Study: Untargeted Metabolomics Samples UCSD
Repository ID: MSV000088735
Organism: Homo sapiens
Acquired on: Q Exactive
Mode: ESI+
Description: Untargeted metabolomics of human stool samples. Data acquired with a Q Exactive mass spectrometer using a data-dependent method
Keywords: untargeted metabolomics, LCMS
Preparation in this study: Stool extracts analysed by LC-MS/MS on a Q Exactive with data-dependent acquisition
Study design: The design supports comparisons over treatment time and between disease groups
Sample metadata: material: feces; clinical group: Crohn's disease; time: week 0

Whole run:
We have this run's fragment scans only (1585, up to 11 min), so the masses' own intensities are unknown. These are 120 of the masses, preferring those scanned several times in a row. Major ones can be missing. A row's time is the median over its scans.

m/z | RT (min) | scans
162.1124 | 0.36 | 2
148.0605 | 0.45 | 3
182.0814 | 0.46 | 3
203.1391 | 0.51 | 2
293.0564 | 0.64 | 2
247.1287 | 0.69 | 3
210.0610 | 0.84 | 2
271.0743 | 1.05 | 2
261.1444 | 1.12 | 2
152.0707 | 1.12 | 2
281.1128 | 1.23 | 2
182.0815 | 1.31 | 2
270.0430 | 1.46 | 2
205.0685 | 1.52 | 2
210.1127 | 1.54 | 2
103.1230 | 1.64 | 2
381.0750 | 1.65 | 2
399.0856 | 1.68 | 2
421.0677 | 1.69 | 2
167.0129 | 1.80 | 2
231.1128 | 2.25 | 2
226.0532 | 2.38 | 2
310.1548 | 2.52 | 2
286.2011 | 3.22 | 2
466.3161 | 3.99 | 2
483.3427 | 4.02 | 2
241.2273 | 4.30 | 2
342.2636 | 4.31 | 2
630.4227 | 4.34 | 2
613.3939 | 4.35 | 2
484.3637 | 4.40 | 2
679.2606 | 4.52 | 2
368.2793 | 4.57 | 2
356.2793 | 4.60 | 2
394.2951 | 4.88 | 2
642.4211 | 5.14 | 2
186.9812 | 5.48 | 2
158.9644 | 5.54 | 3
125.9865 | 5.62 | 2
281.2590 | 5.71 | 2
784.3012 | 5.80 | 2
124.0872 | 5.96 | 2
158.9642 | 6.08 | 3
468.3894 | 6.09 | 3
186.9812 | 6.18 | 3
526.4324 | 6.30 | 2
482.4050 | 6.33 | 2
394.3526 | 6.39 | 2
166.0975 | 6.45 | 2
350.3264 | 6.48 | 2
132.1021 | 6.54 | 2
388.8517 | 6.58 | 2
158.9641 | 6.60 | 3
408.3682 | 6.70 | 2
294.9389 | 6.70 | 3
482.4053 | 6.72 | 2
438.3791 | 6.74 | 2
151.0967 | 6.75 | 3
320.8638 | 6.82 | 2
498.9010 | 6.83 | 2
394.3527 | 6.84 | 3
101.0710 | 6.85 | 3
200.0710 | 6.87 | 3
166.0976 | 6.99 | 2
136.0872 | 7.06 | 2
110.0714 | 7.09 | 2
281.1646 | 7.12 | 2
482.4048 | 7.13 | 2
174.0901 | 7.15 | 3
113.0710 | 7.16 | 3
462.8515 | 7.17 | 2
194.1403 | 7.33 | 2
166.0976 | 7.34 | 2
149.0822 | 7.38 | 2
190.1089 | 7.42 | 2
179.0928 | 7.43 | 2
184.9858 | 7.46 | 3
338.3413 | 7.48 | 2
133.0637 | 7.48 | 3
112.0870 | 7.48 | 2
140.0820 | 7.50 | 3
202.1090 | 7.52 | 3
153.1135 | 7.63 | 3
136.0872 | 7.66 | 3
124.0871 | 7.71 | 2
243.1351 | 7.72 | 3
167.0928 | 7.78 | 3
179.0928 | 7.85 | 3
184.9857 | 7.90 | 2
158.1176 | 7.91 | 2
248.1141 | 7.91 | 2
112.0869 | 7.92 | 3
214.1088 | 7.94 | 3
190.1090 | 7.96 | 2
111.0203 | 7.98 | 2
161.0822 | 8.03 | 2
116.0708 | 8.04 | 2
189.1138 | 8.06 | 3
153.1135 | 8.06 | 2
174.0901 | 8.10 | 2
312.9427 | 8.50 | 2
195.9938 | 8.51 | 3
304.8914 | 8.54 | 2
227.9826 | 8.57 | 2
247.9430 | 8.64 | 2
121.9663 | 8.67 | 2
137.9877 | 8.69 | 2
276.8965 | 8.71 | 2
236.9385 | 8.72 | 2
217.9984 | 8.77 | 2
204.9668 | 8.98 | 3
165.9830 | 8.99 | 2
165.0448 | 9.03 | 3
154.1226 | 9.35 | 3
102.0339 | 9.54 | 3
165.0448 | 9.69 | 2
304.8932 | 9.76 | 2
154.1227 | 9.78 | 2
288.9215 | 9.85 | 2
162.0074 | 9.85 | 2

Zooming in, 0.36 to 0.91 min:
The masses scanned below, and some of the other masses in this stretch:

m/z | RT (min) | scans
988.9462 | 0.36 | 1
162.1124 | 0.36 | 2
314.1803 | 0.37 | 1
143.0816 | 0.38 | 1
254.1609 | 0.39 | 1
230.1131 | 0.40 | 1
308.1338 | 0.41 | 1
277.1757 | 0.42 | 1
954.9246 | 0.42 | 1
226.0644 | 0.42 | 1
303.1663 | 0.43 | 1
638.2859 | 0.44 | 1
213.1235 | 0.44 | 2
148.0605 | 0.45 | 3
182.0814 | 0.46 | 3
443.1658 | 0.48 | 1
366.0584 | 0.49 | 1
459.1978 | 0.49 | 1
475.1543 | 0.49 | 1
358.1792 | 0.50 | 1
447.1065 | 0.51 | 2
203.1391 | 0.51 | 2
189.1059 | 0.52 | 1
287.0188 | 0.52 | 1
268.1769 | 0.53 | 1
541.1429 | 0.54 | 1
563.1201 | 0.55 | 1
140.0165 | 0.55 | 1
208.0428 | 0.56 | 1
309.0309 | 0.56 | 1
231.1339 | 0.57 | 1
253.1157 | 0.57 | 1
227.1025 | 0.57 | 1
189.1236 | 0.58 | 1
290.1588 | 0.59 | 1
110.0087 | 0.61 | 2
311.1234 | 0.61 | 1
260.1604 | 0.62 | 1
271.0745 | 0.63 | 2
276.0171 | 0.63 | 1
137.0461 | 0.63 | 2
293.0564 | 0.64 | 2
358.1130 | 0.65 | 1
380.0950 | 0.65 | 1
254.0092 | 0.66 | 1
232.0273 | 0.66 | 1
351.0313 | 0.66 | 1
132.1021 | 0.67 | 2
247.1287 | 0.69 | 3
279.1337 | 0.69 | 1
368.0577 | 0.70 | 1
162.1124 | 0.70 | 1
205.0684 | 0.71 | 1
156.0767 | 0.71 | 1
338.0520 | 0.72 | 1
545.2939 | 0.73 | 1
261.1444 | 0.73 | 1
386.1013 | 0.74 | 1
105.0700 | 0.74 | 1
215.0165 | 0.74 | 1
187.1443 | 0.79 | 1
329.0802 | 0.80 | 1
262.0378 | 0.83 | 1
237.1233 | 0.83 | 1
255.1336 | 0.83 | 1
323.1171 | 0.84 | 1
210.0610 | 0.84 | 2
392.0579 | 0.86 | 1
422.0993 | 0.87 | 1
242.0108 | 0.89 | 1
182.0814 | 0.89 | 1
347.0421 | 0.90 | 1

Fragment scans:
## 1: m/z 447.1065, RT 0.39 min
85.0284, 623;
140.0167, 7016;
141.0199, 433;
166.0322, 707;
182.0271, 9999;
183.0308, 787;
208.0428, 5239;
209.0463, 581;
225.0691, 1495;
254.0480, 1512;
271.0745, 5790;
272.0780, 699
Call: C17H23N2O10S+; most likely C17H22N2O10S as [M+H]+. No structure assigned. Class: Carboxylic acids and derivatives.
Annotated peaks: 85.0284 = C4H5O2+ | 140.0167 = C6H6NOS+ | 166.0322 = C8H8NOS+ | 182.0271 = C8H8NO2S+ | 208.0428 = C10H10NO2S+ | 225.0691 = C10H13N2O2S+ | 254.0480 = C11H12NO4S+ (C6H11NO6 lost) | 271.0745 = C11H15N2O4S+ (C6H8O6 lost)
Structure candidates for C17H22N2O10S [M+H]+, most likely first: 0.09 CC(=O)Nc1ccc(OC2OC(C(=O)O)C(O)C(O)C2O)c(SCC(N)C(=O)O)c1 (in silico) | 0.03 CC(=O)Nc1ccc(O)c(SCC(N)C(=O)OC2OC(C(=O)O)C(O)C(O)C2O)c1 (in silico) | 0.88 other

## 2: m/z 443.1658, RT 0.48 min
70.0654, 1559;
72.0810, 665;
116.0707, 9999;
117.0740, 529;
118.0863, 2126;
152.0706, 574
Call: Ranked ion formulas (unconfirmed): C19H27N2O10+ 0.87. Top candidate: [M+H]+ of C19H26N2O10. Under C19H27N2O10+: assigned ions: 152.0706 C8H10NO2+, 118.0863 C5H12NO2+, 116.0707 C5H10NO2+, 72.0810 C4H10N+, 70.0654 C4H8N+.

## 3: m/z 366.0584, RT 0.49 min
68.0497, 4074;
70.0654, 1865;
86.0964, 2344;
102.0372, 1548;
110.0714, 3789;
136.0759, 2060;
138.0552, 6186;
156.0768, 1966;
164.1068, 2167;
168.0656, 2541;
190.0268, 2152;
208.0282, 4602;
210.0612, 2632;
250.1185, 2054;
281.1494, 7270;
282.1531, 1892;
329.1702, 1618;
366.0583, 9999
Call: Best ion formula, uncertain: C14H17KNO8+. This ion alone may not settle the call.
Annotated peaks: 68.0497 = C4H6N+ | 70.0654 = C4H8N+ | 86.0964 = C5H12N+ | 136.0759 = C8H10NO+ | 138.0552 = C7H8NO2+ | 164.1068 = C10H14NO+ | 168.0656 = C8H10NO3+ (C6H7KO5 lost) | 190.0268 = C8H9KNO2+ (C6H8O6 lost) | 208.0282 = C12H9KO+• | 210.0612 = C6H12NO7+ (C8H5KO lost) | 366.0583 = precursor

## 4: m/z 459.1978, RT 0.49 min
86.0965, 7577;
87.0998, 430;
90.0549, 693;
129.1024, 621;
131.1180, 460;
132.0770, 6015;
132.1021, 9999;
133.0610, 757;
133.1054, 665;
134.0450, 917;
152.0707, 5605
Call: Ranked ion formulas (unconfirmed): C21H27N6O6+ 0.73. Top candidate: [M+H]+ of C21H26N6O6. Under C21H27N6O6+: peaks explained: 152.0707 C8H10NO2+, 134.0450 C4H8NO4+, 133.0610 C4H9N2O3+, 132.1021 C6H14NO2+, 132.0770 C4H10N3O2+, 131.1180 C6H15N2O+, 129.1024 C6H13N2O+, 90.0549 C3H8NO2+, 86.0965 C5H12N+.

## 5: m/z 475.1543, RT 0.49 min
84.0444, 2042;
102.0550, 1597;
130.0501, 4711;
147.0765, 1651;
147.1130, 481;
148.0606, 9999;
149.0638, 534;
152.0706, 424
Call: Ranked ion formulas (unconfirmed): C19H27N2O12+ 0.11. By mass alone: 148.0606 C5H10NO4+, 147.0765 C5H11N2O3+, 130.0501 C5H8NO3+, 102.0550 C4H8NO2+, 84.0444 C4H6NO+. Often a marker: 84.0444 (glutamate or glutamine fragment); isomers are possible.

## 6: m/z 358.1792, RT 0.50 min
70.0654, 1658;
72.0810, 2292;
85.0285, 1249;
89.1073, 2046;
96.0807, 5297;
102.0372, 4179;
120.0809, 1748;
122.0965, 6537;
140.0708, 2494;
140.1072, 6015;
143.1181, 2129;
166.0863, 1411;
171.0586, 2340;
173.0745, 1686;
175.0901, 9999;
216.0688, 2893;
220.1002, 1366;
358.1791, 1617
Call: C16H28N3O4S+; most likely C16H27N3O4S as [M+H]+. No structure assigned.
Annotated peaks: 70.0654 = C4H8N+ | 72.0810 = C4H10N+ | 85.0285 = C4H5O2+ | 89.1073 = C4H13N2+ | 96.0807 = C6H10N+ | 102.0372 = C4H8NS+ | 120.0809 = C8H10N+ | 122.0965 = C8H12N+ | 140.0708 = C7H10NO2+ | 140.1072 = C8H14NO+ | 143.1181 = C7H15N2O+ | 166.0863 = C9H12NO2+ (C7H16N2O2S lost) | 171.0586 = C7H11N2OS+ (C9H17NO3 lost) | 173.0745 = C7H13N2OS+ (C9H15NO3 lost) | 175.0901 = C7H15N2OS+ (C9H13NO3 lost) | 216.0688 = C9H14NO3S+ (C7H14N2O lost) | 220.1002 = C9H18NO3S+ (C7H10N2O lost) | 358.1791 = precursor
Structure candidates for C16H27N3O4S [M+H]+, most likely first: 0.18 CC(O)CC1N=C(C(=O)O)C(SC2CNC(C(=O)N(C)C)C2)C1C (in silico) | 0.82 other

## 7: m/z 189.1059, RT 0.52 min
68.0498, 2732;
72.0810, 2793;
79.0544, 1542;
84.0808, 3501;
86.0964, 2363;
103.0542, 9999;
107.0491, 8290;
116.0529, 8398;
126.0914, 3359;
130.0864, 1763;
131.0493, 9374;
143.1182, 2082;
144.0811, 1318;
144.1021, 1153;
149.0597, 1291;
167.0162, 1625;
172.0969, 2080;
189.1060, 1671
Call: By mass alone: 143.1182 C7H15N2O+, 126.0914 C7H12NO+, 86.0964 C5H12N+, 84.0808 C5H10N+, 72.0810 C4H10N+, 68.0498 C4H6N+. Often a marker: 86.0964 (leucine or isoleucine immonium), 84.0808 (lysine or pipecolate immonium); isomers are possible.

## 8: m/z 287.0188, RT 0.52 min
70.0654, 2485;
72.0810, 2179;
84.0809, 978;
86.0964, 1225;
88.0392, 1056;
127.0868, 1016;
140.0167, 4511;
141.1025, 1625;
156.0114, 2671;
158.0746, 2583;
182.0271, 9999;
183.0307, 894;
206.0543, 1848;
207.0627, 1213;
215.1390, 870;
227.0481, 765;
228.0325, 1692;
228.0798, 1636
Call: Mass differences fit SO3 to 207.0627. By mass alone: 88.0392 C3H6NO2+, 86.0964 C5H12N+, 84.0809 C5H10N+, 72.0810 C4H10N+, 70.0654 C4H8N+. Often a marker: 70.0654 (proline immonium); isomers are possible.

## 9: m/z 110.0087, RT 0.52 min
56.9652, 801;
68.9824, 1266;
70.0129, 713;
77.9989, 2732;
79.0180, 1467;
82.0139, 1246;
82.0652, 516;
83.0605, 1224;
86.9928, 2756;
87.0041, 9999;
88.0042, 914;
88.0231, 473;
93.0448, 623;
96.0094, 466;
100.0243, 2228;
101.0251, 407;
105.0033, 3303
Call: Reads as magnesium adduct ion (MgC3H4NO2+).

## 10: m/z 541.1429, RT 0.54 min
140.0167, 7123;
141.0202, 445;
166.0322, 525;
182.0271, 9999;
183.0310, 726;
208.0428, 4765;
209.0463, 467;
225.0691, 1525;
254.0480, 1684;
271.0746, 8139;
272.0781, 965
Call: Composition C22H29N4O8S2+; not identified further. Class: Carboxylic acids and derivatives.
Annotated peaks: 140.0167 = C6H6NOS+ | 166.0322 = C8H8NOS+ | 182.0271 = C8H8NO2S+ | 208.0428 = C10H10NO2S+ | 254.0480 = C11H12NO4S+

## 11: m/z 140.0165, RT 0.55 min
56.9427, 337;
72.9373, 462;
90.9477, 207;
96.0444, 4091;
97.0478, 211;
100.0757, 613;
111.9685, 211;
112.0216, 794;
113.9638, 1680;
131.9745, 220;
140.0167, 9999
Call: C6H6NOS+; most likely C6H5NOS as [M+H]+. No structure assigned.
Annotated peaks: 96.0444 = C5H6NO+ (CS lost) | 112.0216 = C5H6NS+ (CO lost) | 140.0167 = precursor

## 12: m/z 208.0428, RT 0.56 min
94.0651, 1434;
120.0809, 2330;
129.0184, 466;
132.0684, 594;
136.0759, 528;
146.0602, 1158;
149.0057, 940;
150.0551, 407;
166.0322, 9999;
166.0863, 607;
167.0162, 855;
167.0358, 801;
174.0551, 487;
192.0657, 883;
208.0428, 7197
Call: Best ion formula, uncertain: C10H10NO2S+.
Annotated peaks: 94.0651 = C6H8N+ (C4H2O2S lost) | 120.0809 = C8H10N+ (C2O2S lost) | 136.0759 = C8H10NO+ (C2OS lost) | 146.0602 = C9H8NO+ (CH2OS lost) | 149.0057 = C8H5OS+ (C2H5NO lost) | 150.0551 = C8H8NO2+ (C2H2S lost) | 166.0322 = C8H8NOS+ (C2H2O lost) | 167.0162 = C8H7O2S+ (C2H3N lost) | 174.0551 = C10H8NO2+ (H2S lost) | 208.0428 = precursor

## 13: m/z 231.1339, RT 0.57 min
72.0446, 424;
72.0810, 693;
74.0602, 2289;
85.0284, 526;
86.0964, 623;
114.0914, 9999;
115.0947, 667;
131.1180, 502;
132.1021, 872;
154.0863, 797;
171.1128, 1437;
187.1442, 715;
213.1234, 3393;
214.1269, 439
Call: C10H19N2O4+; most likely C10H18N2O4 as [M+H]+. No structure assigned.
Annotated peaks: 72.0446 = C3H6NO+ (C7H13NO3 lost) | 72.0810 = C4H10N+ (C6H9NO4 lost) | 74.0602 = C3H8NO+ (C7H11NO3 lost) | 85.0284 = C4H5O2+ (C6H14N2O2 lost) | 86.0964 = C5H12N+ (C5H7NO4 lost) | 114.0914 = C6H12NO+ (C4H7NO3 lost) | 131.1180 = C6H15N2O+ (C4H4O3 lost) | 132.1021 = C6H14NO2+ (C4H5NO2 lost) | 154.0863 = C8H12NO2+ (C2H7NO2 lost) | 171.1128 = C8H15N2O2+ (C2H4O2 lost) | 187.1442 = C9H19N2O2+ (CO2 lost) | 213.1234 = C10H17N2O3+ (H2O lost)
Structure candidates for C10H18N2O4 [M+H]+, most likely first: 0.20 CC(=O)NCCCCNC(=O)CCC(=O)O (in silico) | 0.80 other

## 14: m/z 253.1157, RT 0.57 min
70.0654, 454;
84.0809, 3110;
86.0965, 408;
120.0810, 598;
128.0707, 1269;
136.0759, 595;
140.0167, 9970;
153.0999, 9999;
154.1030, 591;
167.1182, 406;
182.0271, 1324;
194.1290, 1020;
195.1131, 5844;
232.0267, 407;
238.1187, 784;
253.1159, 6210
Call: Elutes with scan 13, and the two masses fit one molecule, C10H18N2O4, as [M+H]+ there and [M+Na]+ here. So this ion is probably C10H18N2NaO4+.
Annotated peaks: 70.0654 = C4H8N+ (C6H10NNaO4 lost) | 84.0809 = C5H10N+ (C5H8NNaO4 lost) | 86.0965 = C5H12N+ (C5H6NNaO4 lost) | 120.0810 = C8H10N+ | 128.0707 = C6H10NO2+ (C4H8NNaO2 lost) | 136.0759 = C8H10NO+ | 153.0999 = C6H14N2NaO+ (C4H4O3 lost) | 167.1182 = C9H15N2O+ (CH3NaO3 lost) | 195.1131 = C10H15N2O2+ | 253.1159 = precursor

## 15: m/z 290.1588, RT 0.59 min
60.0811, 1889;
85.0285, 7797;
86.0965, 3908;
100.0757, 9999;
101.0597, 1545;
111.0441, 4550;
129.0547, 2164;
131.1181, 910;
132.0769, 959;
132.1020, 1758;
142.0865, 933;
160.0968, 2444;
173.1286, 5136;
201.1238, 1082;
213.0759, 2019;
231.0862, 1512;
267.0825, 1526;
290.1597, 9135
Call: Level 3: CAR 6:1;O2 | C13H23NO6 | [M+H]+.
Annotated peaks: 60.0811 = C3H10N+ | 85.0285 = C4H5O2+ | 86.0965 = C5H12N+ | 100.0757 = C5H10NO+ (C8H14O5 lost) | 101.0597 = C5H9O2+ (C8H15NO4 lost) | 111.0441 = C6H7O2+ (C7H17NO4 lost) | 129.0547 = C6H9O3+ (C7H15NO3 lost) | 132.1020 = C6H14NO2+ (C7H10O4 lost) | 142.0865 = C7H12NO2+ (C6H12O4 lost) | 160.0968 = C7H14NO3+ (C6H10O3 lost) | 213.0759 = C10H13O5+ | 231.0862 = C10H15O6+ (C3H9N lost) | 290.1597 = precursor

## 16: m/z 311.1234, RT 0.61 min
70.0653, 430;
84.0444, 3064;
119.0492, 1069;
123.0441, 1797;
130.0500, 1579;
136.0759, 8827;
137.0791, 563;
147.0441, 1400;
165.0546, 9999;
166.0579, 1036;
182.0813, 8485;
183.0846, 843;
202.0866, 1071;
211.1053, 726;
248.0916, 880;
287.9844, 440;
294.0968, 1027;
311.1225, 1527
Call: Level 2: Glutamyltyrosine | C14H18N2O6 | [M+H]+ | NC(CCC(O)=NC(Cc1ccc(O)cc1)C(=O)O)C(=O)O. (Organic acids and derivatives / Carboxylic acids and derivatives).
Annotated peaks: 84.0444 = C4H6NO+ | 119.0492 = C8H7O+ (C6H12N2O5 lost) | 123.0441 = C7H7O2+ (C7H12N2O4 lost) | 130.0500 = C5H8NO3+ (C9H11NO3 lost) | 136.0759 = C8H10NO+ tyrosine immonium | 147.0441 = C9H7O2+ (C5H12N2O4 lost) | 165.0546 = C9H9O3+ (piece *C(Cc1ccc(O)cc1)C(=O)O) | 182.0813 = C9H12NO3+ (C5H7NO3 lost) | 202.0866 = C12H12NO2+ (C2H7NO4 lost) | 248.0916 = C13H14NO4+ (CH5NO2 lost) | 294.0968 = C14H16NO6+ (NH3 lost) | 311.1225 = precursor

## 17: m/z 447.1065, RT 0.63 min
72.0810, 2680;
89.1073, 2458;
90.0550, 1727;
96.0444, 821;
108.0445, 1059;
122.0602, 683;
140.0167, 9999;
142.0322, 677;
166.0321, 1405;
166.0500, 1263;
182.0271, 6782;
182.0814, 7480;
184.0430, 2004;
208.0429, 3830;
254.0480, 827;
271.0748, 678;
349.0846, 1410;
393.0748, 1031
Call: Best ion formula, uncertain: C17H23N2O10S+.
Annotated peaks: 72.0810 = C4H10N+ | 89.1073 = C4H13N2+ | 90.0550 = C3H8NO2+ | 96.0444 = C5H6NO+ | 108.0445 = C6H6NO+ | 122.0602 = C7H8NO+ | 140.0167 = C6H6NOS+ | 142.0322 = C6H8NOS+ | 166.0321 = C8H8NOS+ | 166.0500 = C8H8NO3+ | 182.0271 = C8H8NO2S+ | 182.0814 = C9H12NO3+ | 184.0430 = C8H10NO2S+ | 208.0429 = C10H10NO2S+ | 254.0480 = C11H12NO4S+ (C6H11NO6 lost) | 271.0748 = C11H15N2O4S+ (C6H8O6 lost) | 349.0846 = C16H17N2O5S+ | 393.0748 = C17H17N2O7S+ (3 H2O lost)

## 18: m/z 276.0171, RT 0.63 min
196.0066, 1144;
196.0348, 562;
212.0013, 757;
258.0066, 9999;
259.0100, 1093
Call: C9H10NO7S+; most likely C9H9NO7S as [M+H]+. No structure assigned.
Annotated peaks: 196.0066 = C8H6NO3S+ (CH4O4 lost) | 212.0013 = C8H6NO4S+ (CH2O2 + H2O lost) | 258.0066 = C9H8NO6S+ (H2O lost)

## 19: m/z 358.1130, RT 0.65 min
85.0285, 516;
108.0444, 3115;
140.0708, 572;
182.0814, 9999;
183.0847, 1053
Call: [M+H]+ of C15H19NO9; a weak lead is COc1cc(NC(C)=O)ccc1OC1OC(C(=O)O)C(O)C(O)C1O or something close to it. Class: Organooxygen compounds.
Annotated peaks: 85.0285 = C4H5O2+ | 108.0444 = C6H6NO+ | 140.0708 = C7H10NO2+ | 182.0814 = C9H12NO3+ (C6H8O6 lost)

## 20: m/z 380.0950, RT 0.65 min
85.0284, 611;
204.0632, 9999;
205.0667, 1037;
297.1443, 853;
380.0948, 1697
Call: Comes out with scan 19, and the two masses fit one molecule, C15H19NO9, as [M+H]+ there and [M+Na]+ here. The ion is then C15H19NNaO9+.
Annotated peaks: 85.0284 = C4H5O2+ | 204.0632 = C9H11NNaO3+ (C6H8O6 lost) | 380.0948 = precursor

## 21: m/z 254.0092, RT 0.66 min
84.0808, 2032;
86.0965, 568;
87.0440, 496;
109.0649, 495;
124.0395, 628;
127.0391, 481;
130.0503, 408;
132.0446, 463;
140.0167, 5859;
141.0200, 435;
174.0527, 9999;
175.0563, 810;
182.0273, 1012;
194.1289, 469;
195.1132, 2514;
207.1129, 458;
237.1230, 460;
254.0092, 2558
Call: Likely Paracetamol sulfate, CC(=O)Nc1ccc(OS(=O)(=O)O)cc1 (C8H9NO5S, [M+Na]+). Class: Organic sulfuric acids and derivatives. This ion alone may not settle the call.
Annotated peaks: 87.0440 = C4H7O2+ (C4H2NNaO3S lost) | 109.0649 = C7H9O+ (CNNaO4S lost) | 124.0395 = C6H6NO2+ (C2H3NaO3S lost) | 127.0391 = C6H7O3+ (C2H2NNaO2S lost) | 130.0503 = C5H8NO3+ (C3HNaO2S lost) | 132.0446 = C8H6NO+ | 140.0167 = C6H6NOS+ (C2H3NaO4 lost) | 174.0527 = C8H9NNaO2+ (SO3 lost) | 254.0092 = precursor

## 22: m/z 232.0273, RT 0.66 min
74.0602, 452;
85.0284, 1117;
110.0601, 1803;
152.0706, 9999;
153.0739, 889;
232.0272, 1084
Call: Elutes with scan 21, and the two masses fit one molecule, C8H9NO5S, as [M+Na]+ there and [M+H]+ here. That would make the ion C8H10NO5S+.
Annotated peaks: 85.0284 = C4H5O2+ (C4H5NO3S lost) | 110.0601 = C6H8NO+ (C2H2O4S lost) | 152.0706 = C8H10NO2+ (SO3 lost) | 232.0272 = precursor

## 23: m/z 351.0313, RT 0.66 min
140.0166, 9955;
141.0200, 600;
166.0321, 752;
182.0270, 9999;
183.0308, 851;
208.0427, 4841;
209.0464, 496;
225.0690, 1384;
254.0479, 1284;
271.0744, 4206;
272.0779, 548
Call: C11H15N2O7S2+; most likely C11H14N2O7S2 as [M+H]+. No structure assigned. Class: Carboxylic acids and derivatives.
Annotated peaks: 140.0166 = C6H6NOS+ | 166.0321 = C8H8NOS+ (C3H7NO6S lost) | 182.0270 = C8H8NO2S+ (C3H7NO5S lost) | 208.0427 = C10H10NO2S+ (CH5NO5S lost) | 225.0690 = C10H13N2O2S+ (CH2O5S lost) | 254.0479 = C11H12NO4S+ (H3NO3S lost) | 271.0744 = C11H15N2O4S+ (SO3 lost)
Structure candidates for C11H14N2O7S2 [M+H]+, most likely first: 0.20 CC(=O)Nc1ccc(OS(=O)(=O)O)c(SCC(N)C(=O)O)c1 (in silico) | 0.80 other

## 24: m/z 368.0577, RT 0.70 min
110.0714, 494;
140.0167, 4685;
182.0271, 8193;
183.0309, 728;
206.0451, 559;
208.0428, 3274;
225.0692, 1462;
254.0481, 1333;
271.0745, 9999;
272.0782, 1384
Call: Comes out with scan 23, and the two masses fit one molecule, C11H14N2O7S2, as [M+H]+ there and [M+NH4]+ here. That would make the ion C11H18N3O7S2+.
Annotated peaks: 110.0714 = C5H8N3+ | 140.0167 = C6H6NOS+ | 182.0271 = C8H8NO2S+ (C3H10N2O5S lost) | 206.0451 = C10H8NO4+ | 208.0428 = C10H10NO2S+ | 225.0692 = C10H13N2O2S+ (CH5NO5S lost) | 271.0745 = C11H15N2O4S+ (H3NO3S lost)

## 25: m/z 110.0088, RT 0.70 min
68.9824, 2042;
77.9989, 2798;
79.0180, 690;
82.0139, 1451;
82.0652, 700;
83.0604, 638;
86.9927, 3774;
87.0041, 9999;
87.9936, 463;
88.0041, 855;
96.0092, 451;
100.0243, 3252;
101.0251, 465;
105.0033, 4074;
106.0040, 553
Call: Reads as magnesium adduct ion (MgC3H4NO2+).

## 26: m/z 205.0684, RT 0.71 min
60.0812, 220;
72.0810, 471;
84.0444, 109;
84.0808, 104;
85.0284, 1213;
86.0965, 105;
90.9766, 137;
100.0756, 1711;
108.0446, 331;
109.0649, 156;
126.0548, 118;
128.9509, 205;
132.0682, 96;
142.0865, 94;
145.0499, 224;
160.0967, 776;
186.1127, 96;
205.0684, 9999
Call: Best ion formula, uncertain: C6H14NaO6+. A better scan would help confirm this.

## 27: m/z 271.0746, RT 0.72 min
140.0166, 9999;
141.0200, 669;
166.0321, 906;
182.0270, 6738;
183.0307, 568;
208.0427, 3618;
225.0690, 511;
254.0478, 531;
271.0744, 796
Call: Composition C11H15N2O4S+; not identified further. Class: Carboxylic acids and derivatives.
Annotated peaks: 140.0166 = C6H6NOS+ (C5H9NO3 lost) | 166.0321 = C8H8NOS+ (C3H7NO3 lost) | 182.0270 = C8H8NO2S+ (C3H7NO2 lost) | 208.0427 = C10H10NO2S+ (CH5NO2 lost) | 225.0690 = C10H13N2O2S+ (CH2O2 lost) | 254.0478 = C11H12NO4S+ (NH3 lost) | 271.0744 = precursor

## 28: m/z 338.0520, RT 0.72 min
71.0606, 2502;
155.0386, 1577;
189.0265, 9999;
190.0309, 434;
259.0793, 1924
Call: [M+H]+ of C8H15N7O2S3: famotidine, NC(N)=Nc1nc(CSCCC(N)=NS(N)(=O)=O)cs1. Class: Azoles.
Annotated peaks: 71.0606 = C3H7N2+ | 155.0386 = C5H7N4S+ (piece *Cc1csc(N=C(N)N)n1) | 189.0265 = C5H9N4S2+ (piece *SCc1csc(N=C(N)N)n1) | 259.0793 = C8H15N6S2+ (piece *N=C(N)CCSCc1csc(N=C(N)N)n1)
Structure candidates for C8H15N7O2S3 [M+H]+, most likely first: 0.95 famotidine, NC(N)=Nc1nc(CSCCC(N)=NS(N)(=O)=O)cs1 | 0.05 other

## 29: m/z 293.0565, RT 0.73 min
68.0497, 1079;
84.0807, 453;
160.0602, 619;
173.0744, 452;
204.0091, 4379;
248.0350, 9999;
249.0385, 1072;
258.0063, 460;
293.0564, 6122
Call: Likely 3-(Cystein-S-yl)paracetamol, CC(=O)Nc1ccc(O)c(SCC(N)C(=O)O)c1 (C11H14N2O4S, [M+Na]+).
Annotated peaks: 68.0497 = C4H6N+ | 84.0807 = C5H10N+ | 160.0602 = C6H10NO4+ (C5H4NNaS lost) | 173.0744 = C7H13N2OS+ (C4HNaO3 lost) | 204.0091 = C8H7NNaO2S+ (C3H7NO2 lost) | 248.0350 = C10H11NNaO3S+ (CH3NO lost) | 293.0564 = precursor
Structure candidates for C11H14N2O4S [M+Na]+, most likely first: 0.72 3-(Cystein-S-yl)paracetamol, CC(=O)Nc1ccc(O)c(SCC(N)C(=O)O)c1 | 0.28 other

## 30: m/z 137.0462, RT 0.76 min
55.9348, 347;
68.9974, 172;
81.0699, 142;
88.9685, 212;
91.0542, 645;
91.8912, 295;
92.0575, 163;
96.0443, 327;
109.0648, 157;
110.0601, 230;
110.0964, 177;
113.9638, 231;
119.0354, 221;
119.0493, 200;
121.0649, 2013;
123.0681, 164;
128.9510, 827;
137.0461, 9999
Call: Best ion formula, uncertain: C5H5N4O+.

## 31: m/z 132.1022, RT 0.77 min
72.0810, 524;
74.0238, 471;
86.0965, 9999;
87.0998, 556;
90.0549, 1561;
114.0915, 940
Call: [M+H]+ of C6H13NO2; a weak lead is Leucine, CC(C)CC(N)C(=O)O or something close to it. Class: Carboxylic acids and derivatives.
Annotated peaks: 72.0810 = C4H10N+ (C2H4O2 lost) | 74.0238 = C2H4NO2+ (C4H10 lost) | 86.0965 = C5H12N+ (CH2O2 lost) | 90.0549 = C3H8NO2+ (C3H6 lost) | 114.0915 = C6H12NO+ (H2O lost)

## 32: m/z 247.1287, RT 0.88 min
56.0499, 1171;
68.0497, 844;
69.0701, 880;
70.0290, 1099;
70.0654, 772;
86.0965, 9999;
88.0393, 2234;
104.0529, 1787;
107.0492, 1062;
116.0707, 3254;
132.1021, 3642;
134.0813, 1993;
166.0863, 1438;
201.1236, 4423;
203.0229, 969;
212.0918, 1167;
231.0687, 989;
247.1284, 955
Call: [M+H]+ of C10H18N2O5; a weak lead is Asp-Ile, CCC(C)C(NC(=O)C(N)CC(=O)O)C(=O)O or something close to it. Class: Carboxylic acids and derivatives.
Annotated peaks: 56.0499 = C3H6N+ (C7H13NO5 lost) | 68.0497 = C4H6N+ (C6H13NO5 lost) | 69.0701 = C5H9+ (C5H10N2O5 lost) | 70.0290 = C3H4NO+ (C7H15NO4 lost) | 70.0654 = C4H8N+ (C6H11NO5 lost) | 86.0965 = C5H12N+ (C5H7NO5 lost) | 88.0393 = C3H6NO2+ (C7H13NO3 lost) | 107.0492 = C7H7O+ | 116.0707 = C5H10NO2+ (C5H9NO3 lost) | 132.1021 = C6H14NO2+ (C4H5NO3 lost) | 134.0813 = C5H12NO3+ (C5H7NO2 lost) | 166.0863 = C9H12NO2+ | 201.1236 = C9H17N2O3+ (CH2O2 lost) | 212.0918 = C10H14NO4+ (H2O + NH3 lost) | 247.1284 = precursor

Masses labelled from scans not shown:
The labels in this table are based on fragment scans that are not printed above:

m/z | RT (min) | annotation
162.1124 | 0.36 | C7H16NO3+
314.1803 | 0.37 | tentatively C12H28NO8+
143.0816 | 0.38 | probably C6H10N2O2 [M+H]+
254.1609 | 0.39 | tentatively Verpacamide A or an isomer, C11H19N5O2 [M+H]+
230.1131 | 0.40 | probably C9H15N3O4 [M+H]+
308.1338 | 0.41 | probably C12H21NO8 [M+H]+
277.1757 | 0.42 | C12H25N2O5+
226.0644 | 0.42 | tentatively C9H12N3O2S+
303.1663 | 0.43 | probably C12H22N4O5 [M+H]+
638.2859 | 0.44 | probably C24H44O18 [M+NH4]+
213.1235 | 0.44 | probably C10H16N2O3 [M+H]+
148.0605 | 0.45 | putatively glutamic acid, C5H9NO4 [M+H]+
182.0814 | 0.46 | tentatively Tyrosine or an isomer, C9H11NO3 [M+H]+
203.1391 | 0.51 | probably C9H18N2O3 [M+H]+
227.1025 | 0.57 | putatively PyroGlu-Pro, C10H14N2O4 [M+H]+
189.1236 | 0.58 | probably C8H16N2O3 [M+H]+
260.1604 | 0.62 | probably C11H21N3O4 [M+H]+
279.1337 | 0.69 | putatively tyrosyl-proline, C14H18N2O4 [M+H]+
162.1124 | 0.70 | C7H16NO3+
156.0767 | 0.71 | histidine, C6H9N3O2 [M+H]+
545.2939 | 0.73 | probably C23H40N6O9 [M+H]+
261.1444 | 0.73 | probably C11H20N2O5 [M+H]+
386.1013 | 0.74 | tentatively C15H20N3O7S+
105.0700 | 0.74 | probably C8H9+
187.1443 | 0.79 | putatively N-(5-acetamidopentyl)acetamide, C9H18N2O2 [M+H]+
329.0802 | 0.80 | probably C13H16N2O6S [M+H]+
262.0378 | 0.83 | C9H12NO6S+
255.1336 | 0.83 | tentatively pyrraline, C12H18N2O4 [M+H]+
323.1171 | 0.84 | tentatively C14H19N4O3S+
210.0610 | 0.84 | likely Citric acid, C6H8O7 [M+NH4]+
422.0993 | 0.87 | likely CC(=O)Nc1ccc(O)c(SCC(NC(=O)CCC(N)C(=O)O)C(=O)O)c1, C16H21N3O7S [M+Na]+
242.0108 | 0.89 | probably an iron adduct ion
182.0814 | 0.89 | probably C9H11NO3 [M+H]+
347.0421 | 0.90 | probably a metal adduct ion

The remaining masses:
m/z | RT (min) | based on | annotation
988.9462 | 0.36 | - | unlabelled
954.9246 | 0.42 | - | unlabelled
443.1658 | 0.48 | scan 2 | unlabelled
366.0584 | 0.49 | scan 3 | tentatively C14H17KNO8+
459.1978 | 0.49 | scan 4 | unlabelled
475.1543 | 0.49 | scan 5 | unlabelled
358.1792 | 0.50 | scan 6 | probably C16H27N3O4S [M+H]+
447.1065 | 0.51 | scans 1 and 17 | probably C17H22N2O10S [M+H]+
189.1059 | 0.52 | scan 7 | unlabelled
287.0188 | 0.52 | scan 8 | unlabelled
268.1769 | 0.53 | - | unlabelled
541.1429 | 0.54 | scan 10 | C22H29N4O8S2+
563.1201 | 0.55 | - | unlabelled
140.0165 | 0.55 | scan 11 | probably C6H5NOS [M+H]+
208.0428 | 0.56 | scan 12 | tentatively C10H10NO2S+
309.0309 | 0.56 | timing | probably [M+K]+ of the molecule that gives 293.0564 (likely 3-(Cystein-S-yl)paracetamol)
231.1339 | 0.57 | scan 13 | probably C10H18N2O4 [M+H]+
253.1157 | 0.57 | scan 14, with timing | probably [M+Na]+ of the molecule that gives 231.1339 (C10H18N2O4)
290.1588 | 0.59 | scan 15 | CAR 6:1;O2, C13H23NO6 [M+H]+
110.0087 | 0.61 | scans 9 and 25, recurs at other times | probably a magnesium adduct ion (perhaps background, or a peak's tail)
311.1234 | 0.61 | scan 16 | putatively Glutamyltyrosine, C14H18N2O6 [M+H]+
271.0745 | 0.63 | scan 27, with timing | probably [M+H]+ of the molecule that gives 293.0564 (likely 3-(Cystein-S-yl)paracetamol)
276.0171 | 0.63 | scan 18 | probably C9H9NO7S [M+H]+
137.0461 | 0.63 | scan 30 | tentatively C5H5N4O+
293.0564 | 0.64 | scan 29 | likely 3-(Cystein-S-yl)paracetamol, C11H14N2O4S [M+Na]+
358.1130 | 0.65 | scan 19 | tentatively COc1cc(NC(C)=O)ccc1OC1OC(C(=O)O)C(O)C(O)C1O or an isomer, C15H19NO9 [M+H]+
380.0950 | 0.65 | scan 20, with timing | probably [M+Na]+ of the molecule that gives 358.1130 (tentatively COc1cc(NC(C)=O)ccc1OC1OC(C(=O)O)C(O)C(O)C1O or an isomer)
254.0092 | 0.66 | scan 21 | likely Paracetamol sulfate, C8H9NO5S [M+Na]+
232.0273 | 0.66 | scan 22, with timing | probably [M+H]+ of the molecule that gives 254.0092 (likely Paracetamol sulfate)
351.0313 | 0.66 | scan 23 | probably C11H14N2O7S2 [M+H]+
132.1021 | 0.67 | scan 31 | tentatively Leucine or an isomer, C6H13NO2 [M+H]+
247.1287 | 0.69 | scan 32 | tentatively Asp-Ile or an isomer, C10H18N2O5 [M+H]+
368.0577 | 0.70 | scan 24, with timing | probably [M+NH4]+ of the molecule that gives 351.0313 (C11H14N2O7S2)
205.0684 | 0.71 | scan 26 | tentatively C6H14NaO6+
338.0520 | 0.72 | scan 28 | famotidine, C8H15N7O2S3 [M+H]+
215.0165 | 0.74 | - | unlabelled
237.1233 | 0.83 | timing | probably [M+H-H2O]+ of the molecule that gives 255.1336 (tentatively pyrraline)
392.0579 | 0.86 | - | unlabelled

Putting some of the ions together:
- At 0.57 min, 2 masses probably come from one molecule, C10H18N2O4: 231.1339 [M+H]+ and 253.1157 [M+Na]+.
- At 0.64 min, 3 masses probably come from one molecule, likely 3-(Cystein-S-yl)paracetamol (C11H14N2O4S): 293.0564 [M+Na]+, 271.0745 [M+H]+ and 309.0309 [M+K]+.
- At 0.65 min, 2 masses probably come from one molecule, tentatively COc1cc(NC(C)=O)ccc1OC1OC(C(=O)O)C(O)C(O)C1O or an isomer (C15H19NO9): 358.1130 [M+H]+ and 380.0950 [M+Na]+.
- At 0.66 min, 2 masses probably come from one molecule, likely Paracetamol sulfate (C8H9NO5S): 254.0092 [M+Na]+ and 232.0273 [M+H]+.
- At 0.66 min, 2 masses probably come from one molecule, C11H14N2O7S2: 351.0313 [M+H]+ and 368.0577 [M+NH4]+.
- At 0.83 min, 2 masses probably come from one molecule, tentatively pyrraline (C12H18N2O4): 255.1336 [M+H]+ and 237.1233 [M+H-H2O]+.